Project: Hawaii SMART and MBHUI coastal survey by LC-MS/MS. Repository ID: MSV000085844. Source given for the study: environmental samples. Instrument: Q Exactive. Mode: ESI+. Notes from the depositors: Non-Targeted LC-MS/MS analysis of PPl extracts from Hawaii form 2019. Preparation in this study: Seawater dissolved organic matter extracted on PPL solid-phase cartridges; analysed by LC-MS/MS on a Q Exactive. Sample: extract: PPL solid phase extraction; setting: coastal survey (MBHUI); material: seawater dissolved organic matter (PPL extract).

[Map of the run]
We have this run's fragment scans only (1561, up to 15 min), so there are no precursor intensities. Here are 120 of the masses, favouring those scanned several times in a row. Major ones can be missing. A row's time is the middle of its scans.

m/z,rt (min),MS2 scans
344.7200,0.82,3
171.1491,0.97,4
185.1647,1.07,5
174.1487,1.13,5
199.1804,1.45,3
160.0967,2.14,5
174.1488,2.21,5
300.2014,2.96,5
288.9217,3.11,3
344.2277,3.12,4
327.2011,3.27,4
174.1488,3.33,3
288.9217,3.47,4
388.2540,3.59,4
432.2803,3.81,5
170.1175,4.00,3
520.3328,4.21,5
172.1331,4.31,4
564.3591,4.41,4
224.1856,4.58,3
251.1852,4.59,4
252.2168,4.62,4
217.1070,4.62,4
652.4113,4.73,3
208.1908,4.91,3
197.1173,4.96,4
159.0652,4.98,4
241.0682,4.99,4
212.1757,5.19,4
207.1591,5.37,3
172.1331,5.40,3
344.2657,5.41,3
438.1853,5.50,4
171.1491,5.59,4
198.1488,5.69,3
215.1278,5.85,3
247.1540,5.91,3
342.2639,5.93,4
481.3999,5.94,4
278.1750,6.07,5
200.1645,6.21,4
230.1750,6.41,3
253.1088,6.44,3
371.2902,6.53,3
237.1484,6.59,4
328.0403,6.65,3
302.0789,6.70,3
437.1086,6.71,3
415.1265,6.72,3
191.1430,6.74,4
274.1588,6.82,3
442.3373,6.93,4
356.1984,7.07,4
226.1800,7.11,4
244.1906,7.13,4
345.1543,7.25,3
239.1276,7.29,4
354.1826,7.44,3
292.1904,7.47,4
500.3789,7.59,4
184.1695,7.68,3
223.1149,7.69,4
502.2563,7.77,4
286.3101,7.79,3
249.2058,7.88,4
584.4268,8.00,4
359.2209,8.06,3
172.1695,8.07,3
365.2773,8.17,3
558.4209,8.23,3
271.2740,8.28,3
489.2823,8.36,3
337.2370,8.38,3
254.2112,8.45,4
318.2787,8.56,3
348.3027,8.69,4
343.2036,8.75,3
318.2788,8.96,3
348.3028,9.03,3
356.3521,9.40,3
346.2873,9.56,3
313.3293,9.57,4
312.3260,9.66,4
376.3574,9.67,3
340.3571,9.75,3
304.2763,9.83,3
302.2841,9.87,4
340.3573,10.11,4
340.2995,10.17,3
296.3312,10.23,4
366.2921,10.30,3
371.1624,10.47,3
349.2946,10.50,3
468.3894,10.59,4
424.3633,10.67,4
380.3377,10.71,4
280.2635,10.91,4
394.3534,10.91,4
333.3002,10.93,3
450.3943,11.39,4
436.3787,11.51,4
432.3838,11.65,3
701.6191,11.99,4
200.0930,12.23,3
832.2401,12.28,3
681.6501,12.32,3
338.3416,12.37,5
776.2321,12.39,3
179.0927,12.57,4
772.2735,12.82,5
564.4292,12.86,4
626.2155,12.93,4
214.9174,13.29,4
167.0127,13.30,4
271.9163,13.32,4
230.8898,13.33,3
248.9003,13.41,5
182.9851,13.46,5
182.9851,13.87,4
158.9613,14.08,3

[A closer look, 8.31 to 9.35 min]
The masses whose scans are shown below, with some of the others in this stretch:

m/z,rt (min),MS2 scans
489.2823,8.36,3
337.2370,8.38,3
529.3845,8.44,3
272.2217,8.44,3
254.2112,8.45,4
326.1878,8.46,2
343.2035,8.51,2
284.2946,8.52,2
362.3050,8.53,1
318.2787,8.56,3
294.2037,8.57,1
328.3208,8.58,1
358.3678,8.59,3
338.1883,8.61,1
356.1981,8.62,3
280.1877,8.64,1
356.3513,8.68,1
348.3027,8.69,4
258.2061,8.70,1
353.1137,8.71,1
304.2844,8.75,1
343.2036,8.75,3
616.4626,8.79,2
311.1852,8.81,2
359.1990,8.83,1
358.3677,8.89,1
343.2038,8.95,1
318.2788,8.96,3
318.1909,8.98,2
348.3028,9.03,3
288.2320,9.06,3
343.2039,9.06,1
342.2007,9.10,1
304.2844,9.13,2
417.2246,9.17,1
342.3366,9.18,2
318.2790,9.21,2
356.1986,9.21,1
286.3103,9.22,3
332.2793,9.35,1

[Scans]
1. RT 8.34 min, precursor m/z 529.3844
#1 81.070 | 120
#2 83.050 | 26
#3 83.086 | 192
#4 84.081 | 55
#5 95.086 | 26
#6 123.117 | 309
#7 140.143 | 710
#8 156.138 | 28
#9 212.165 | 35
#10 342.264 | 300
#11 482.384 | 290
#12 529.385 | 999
Ion formula probably C28H53N2O7+.
Peak formulas, by exact mass:
- 81.070 C6H9+
- 83.086 C6H11+
- 84.081 C5H10N+
- 123.117 C9H15+
- 140.143 C9H18N+
- 212.165 C12H22NO2+
- 342.264 C19H36NO4+
- 529.385 C28H53N2O7+ precursor

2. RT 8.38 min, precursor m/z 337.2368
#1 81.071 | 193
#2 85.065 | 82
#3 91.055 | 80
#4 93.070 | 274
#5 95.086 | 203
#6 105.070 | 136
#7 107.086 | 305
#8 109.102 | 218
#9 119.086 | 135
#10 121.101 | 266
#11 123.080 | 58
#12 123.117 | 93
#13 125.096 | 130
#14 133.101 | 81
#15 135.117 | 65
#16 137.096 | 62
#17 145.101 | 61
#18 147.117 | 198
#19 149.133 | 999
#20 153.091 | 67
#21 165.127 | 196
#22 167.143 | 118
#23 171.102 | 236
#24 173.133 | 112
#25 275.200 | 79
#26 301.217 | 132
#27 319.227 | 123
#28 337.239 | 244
The ion is C20H33O4+.
Peak formulas, by exact mass:
- 81.071 C6H9+
- 85.065 C5H9O+
- 91.055 C7H7+
- 93.070 C7H9+
- 95.086 C7H11+
- 105.070 C8H9+
- 107.086 C8H11+
- 109.102 C8H13+
- 119.086 C9H11+
- 121.101 C9H13+
- 123.080 C8H11O+
- 123.117 C9H15+
- 125.096 C8H13O+
- 133.101 C10H13+
- 135.117 C10H15+
- 137.096 C9H13O+
- 145.101 C11H13+
- 147.117 C11H15+
- 149.133 C11H17+
- 153.091 C9H13O2+
- 165.127 C11H17O+
- 167.143 C11H19O+
- 171.102 C9H15O3+
- 173.133 C13H17+
- 275.200 C18H27O2+
- 301.217 C20H29O2+
- 319.227 C20H31O3+
- 337.239 C20H33O4+ precursor

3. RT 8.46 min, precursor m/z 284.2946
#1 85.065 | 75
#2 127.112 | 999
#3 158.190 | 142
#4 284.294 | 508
The ion is C18H38NO+.
Peak formulas, by exact mass:
- 85.065 C5H9O+
- 127.112 C8H15O+
- 158.190 C10H24N+
- 284.294 C18H38NO+ precursor

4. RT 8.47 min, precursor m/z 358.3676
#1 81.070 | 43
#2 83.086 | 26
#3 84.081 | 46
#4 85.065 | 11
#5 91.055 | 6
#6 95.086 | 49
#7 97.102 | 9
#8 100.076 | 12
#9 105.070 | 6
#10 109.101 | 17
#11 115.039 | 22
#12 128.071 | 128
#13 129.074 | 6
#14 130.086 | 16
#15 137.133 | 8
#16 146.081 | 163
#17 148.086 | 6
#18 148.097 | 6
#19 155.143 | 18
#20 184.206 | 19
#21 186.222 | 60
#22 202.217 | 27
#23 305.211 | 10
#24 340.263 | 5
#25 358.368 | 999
Ion formula probably C22H48NO2+. The call may need more than this one scan.

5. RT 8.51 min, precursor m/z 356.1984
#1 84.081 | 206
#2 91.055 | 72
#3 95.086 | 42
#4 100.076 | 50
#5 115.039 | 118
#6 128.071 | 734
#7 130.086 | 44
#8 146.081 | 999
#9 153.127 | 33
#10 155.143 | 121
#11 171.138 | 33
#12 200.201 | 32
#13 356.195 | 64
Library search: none. Ranked ion formulas (unconfirmed): C18H31NO4P+ 0.20. Small ions: 155.143 C10H19O+, 146.081 C6H12NO3+, 128.071 C6H10NO2+, 115.039 C5H7O3+, 100.076 C5H10NO+, 91.055 C7H7+, 84.081 C5H10N+. Possible markers: 84.081 (lysine or pipecolate immonium).

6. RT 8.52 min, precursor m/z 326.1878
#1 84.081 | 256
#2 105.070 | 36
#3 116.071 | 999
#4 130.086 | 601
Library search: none. Ranked ion formulas (unconfirmed): C18H29ClNO2+ 0.35. Small ions: 130.086 C6H12NO2+, 116.071 C5H10NO2+, 84.081 C5H10N+. Possible markers: 84.081 (lysine or pipecolate immonium).

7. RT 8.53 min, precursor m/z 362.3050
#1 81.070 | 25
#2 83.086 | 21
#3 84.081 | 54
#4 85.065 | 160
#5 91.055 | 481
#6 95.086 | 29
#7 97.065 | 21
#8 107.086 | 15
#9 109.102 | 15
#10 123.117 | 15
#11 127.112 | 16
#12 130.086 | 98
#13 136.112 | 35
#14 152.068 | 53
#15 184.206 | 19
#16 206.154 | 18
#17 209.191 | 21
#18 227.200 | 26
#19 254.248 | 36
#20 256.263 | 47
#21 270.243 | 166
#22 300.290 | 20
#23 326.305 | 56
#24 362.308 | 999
The ion is C23H40NO2+. Class: Benzene and substituted derivatives.
Peak formulas, by exact mass:
- 81.070 C6H9+
- 83.086 C6H11+
- 84.081 C5H10N+
- 85.065 C5H9O+
- 91.055 C7H7+
- 95.086 C7H11+
- 97.065 C6H9O+
- 130.086 C6H12NO2+
- 136.112 C9H14N+
- 209.191 C14H25O+
- 227.200 C14H27O2+
- 254.248 C16H32NO+
- 256.263 C16H34NO+
- 270.243 C16H32NO2+
- 362.308 C23H40NO2+ precursor

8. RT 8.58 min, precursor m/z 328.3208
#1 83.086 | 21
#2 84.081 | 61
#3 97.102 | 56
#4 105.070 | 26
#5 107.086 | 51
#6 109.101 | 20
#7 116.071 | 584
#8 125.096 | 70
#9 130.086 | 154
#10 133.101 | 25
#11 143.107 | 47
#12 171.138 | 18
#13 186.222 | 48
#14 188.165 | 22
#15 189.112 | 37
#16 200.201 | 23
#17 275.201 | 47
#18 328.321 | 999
Ion formula probably C20H42NO2+.
Peak formulas, by exact mass:
- 84.081 C5H10N+
- 97.102 C7H13+
- 105.070 C8H9+
- 107.086 C8H11+
- 116.071 C5H10NO2+
- 125.096 C8H13O+
- 130.086 C6H12NO2+
- 133.101 C10H13+
- 143.107 C8H15O2+
- 186.222 C12H28N+
- 328.321 C20H42NO2+ precursor

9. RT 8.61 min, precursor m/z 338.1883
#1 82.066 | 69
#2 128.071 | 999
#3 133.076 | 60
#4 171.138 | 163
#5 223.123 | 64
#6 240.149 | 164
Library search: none. Formula: undetermined. Small ions: 133.076 C8H9N2+, 128.071 C6H10NO2+, 82.066 C5H8N+.

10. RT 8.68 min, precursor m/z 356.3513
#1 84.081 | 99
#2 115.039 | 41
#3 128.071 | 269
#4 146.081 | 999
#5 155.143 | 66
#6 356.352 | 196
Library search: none. Formula: undetermined. Small ions: 155.143 C10H19O+, 146.081 C6H12NO3+, 128.071 C6H10NO2+, 84.081 C5H10N+.

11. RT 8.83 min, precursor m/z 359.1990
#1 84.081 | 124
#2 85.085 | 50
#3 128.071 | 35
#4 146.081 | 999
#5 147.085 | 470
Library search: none. Ranked ion formulas (unconfirmed): C17H31N2O4S+ 0.21. Small ions: 146.081 C6H12NO3+, 84.081 C5H10N+.

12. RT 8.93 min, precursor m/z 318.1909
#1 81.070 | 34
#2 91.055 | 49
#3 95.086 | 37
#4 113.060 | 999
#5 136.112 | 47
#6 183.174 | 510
Ion C15H28NO6+, likely [M+NH4]+ of C15H24O6; structure open.
Peak formulas, by exact mass:
- 91.055 C7H7+
- 113.060 C6H9O2+
- 183.174 C12H23O+

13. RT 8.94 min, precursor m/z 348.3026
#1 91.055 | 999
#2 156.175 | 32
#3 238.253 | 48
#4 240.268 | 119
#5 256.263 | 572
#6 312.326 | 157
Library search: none. Ranked ion formulas (unconfirmed): C20H43ClNO+ 0.10. Precursor loses HCl to 312.326. Small ions: 91.055 C7H7+. Possible markers: 91.055 (benzyl or tropylium).

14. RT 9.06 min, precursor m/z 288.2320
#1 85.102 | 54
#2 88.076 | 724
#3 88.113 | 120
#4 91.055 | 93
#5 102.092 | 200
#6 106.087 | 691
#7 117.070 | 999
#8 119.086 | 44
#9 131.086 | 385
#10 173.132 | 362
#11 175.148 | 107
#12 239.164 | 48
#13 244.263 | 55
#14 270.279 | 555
The ion is C19H30NO+.
Peak formulas, by exact mass:
- 85.102 C6H13+
- 88.076 C4H10NO+
- 88.113 C5H14N+
- 91.055 C7H7+
- 102.092 C5H12NO+
- 117.070 C9H9+
- 119.086 C9H11+
- 131.086 C10H11+
- 173.132 C13H17+
- 175.148 C13H19+

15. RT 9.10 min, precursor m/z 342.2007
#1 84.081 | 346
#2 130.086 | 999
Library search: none. Formula: undetermined. Small ions: 130.086 C6H12NO2+, 84.081 C5H10N+. Possible markers: 84.081 (lysine or pipecolate immonium).

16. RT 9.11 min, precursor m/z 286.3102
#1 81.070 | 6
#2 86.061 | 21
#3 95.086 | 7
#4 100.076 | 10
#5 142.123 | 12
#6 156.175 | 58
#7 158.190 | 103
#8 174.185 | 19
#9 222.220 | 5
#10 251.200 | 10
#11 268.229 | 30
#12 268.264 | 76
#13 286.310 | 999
The ion is C18H40NO+.
Peak formulas, by exact mass:
- 81.070 C6H9+
- 95.086 C7H11+
- 156.175 C10H22N+
- 158.190 C10H24N+
- 174.185 C10H24NO+
- 286.310 C18H40NO+ precursor

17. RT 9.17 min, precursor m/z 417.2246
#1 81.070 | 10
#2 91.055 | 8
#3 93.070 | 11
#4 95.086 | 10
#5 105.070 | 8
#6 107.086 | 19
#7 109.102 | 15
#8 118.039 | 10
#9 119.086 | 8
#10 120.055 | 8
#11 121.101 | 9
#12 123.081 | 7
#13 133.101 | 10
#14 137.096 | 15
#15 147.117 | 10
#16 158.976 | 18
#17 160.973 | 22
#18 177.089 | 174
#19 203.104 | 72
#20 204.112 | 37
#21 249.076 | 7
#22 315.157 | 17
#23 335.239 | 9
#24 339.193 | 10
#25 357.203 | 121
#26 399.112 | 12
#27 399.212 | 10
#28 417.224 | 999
Ion C22H34NaO6+, likely [M+Na]+ of C22H34O6; structure open.
Peak formulas, by exact mass:
- 81.070 C6H9+
- 91.055 C7H7+
- 93.070 C7H9+
- 95.086 C7H11+
- 105.070 C8H9+
- 107.086 C8H11+
- 109.102 C8H13+
- 119.086 C9H11+
- 121.101 C9H13+
- 123.081 C8H11O+
- 133.101 C10H13+
- 137.096 C9H13O+
- 147.117 C11H15+
- 177.089 C9H14NaO2+
- 203.104 C11H16NaO2+
- 249.076 C13H13O5+
- 315.157 C17H24NaO4+
- 417.224 C22H34NaO6+ precursor

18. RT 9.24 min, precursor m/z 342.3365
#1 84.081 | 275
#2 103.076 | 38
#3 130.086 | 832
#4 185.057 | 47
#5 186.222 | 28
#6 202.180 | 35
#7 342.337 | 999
Ion C21H44NO2+, likely [M]+ of C21H44NO2; structure open. Class: Fatty Acyls.
Peak formulas, by exact mass:
- 84.081 C5H10N+
- 103.076 C5H11O2+
- 130.086 C6H12NO2+
- 202.180 C11H24NO2+
- 342.337 C21H44NO2+ precursor
Chance of each structure for C21H44NO2 [M]+:
- 12% CCCCCCCCCC[N+](C)(C)CCCCCCCCC(=O)O (in silico)
- 88% not listed

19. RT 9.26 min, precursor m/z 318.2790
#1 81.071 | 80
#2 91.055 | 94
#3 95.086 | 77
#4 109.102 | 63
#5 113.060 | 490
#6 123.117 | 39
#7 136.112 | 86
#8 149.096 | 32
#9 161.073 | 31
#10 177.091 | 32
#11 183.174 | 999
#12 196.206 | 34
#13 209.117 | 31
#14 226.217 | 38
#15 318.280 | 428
Ion formula probably C21H36NO+.
Peak formulas, by exact mass:
- 81.071 C6H9+
- 91.055 C7H7+
- 95.086 C7H11+
- 109.102 C8H13+
- 136.112 C9H14N+
- 183.174 C12H23O+
- 318.280 C21H36NO+ precursor

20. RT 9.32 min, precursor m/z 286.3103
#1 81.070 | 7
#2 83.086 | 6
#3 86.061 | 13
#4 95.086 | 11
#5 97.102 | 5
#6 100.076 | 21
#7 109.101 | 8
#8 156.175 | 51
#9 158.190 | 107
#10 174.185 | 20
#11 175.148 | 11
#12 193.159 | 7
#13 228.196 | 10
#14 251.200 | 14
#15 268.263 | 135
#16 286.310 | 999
The ion is C18H40NO+.
Peak formulas, by exact mass:
- 81.070 C6H9+
- 83.086 C6H11+
- 95.086 C7H11+
- 109.101 C8H13+
- 156.175 C10H22N+
- 158.190 C10H24N+
- 174.185 C10H24NO+
- 286.310 C18H40NO+ precursor

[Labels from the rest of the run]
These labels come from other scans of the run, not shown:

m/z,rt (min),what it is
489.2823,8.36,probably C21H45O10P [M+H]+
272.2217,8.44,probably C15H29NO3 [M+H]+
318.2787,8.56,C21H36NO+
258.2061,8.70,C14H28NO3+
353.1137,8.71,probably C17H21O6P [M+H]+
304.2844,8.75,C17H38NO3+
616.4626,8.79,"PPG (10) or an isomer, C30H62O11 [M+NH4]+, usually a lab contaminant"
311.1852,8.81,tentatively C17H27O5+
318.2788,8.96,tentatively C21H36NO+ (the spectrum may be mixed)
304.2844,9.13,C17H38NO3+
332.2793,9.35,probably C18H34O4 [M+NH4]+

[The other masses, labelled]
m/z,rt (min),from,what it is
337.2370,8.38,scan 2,C20H33O4+
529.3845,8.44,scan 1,tentatively C28H53N2O7+
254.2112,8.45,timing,probably [M+H-H2O]+ of the molecule that gives 272.2217 (C15H29NO3)
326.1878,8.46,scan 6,unlabelled
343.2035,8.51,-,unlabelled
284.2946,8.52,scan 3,C18H38NO+
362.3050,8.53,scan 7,C23H40NO2+
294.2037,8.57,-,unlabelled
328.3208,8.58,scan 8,tentatively C20H42NO2+
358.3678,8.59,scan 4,tentatively C22H48NO2+
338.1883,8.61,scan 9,unlabelled
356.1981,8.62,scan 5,unlabelled
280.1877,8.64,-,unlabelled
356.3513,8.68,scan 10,unlabelled
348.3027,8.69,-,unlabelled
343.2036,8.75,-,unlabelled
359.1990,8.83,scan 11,unlabelled
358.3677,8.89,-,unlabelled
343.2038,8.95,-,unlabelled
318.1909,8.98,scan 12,probably C15H24O6 [M+NH4]+
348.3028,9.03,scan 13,unlabelled
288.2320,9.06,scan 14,C19H30NO+
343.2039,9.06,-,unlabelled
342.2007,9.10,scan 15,unlabelled
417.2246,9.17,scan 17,probably C22H34O6 [M+Na]+
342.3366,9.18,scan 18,probably C21H44NO2 [M]+
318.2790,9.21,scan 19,tentatively C21H36NO+
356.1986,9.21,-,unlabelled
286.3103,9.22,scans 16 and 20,C18H40NO+

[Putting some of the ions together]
- At 8.44 min, 2 masses probably come from one molecule, C15H29NO3: 272.2217 [M+H]+ and 254.2112 [M+H-H2O]+.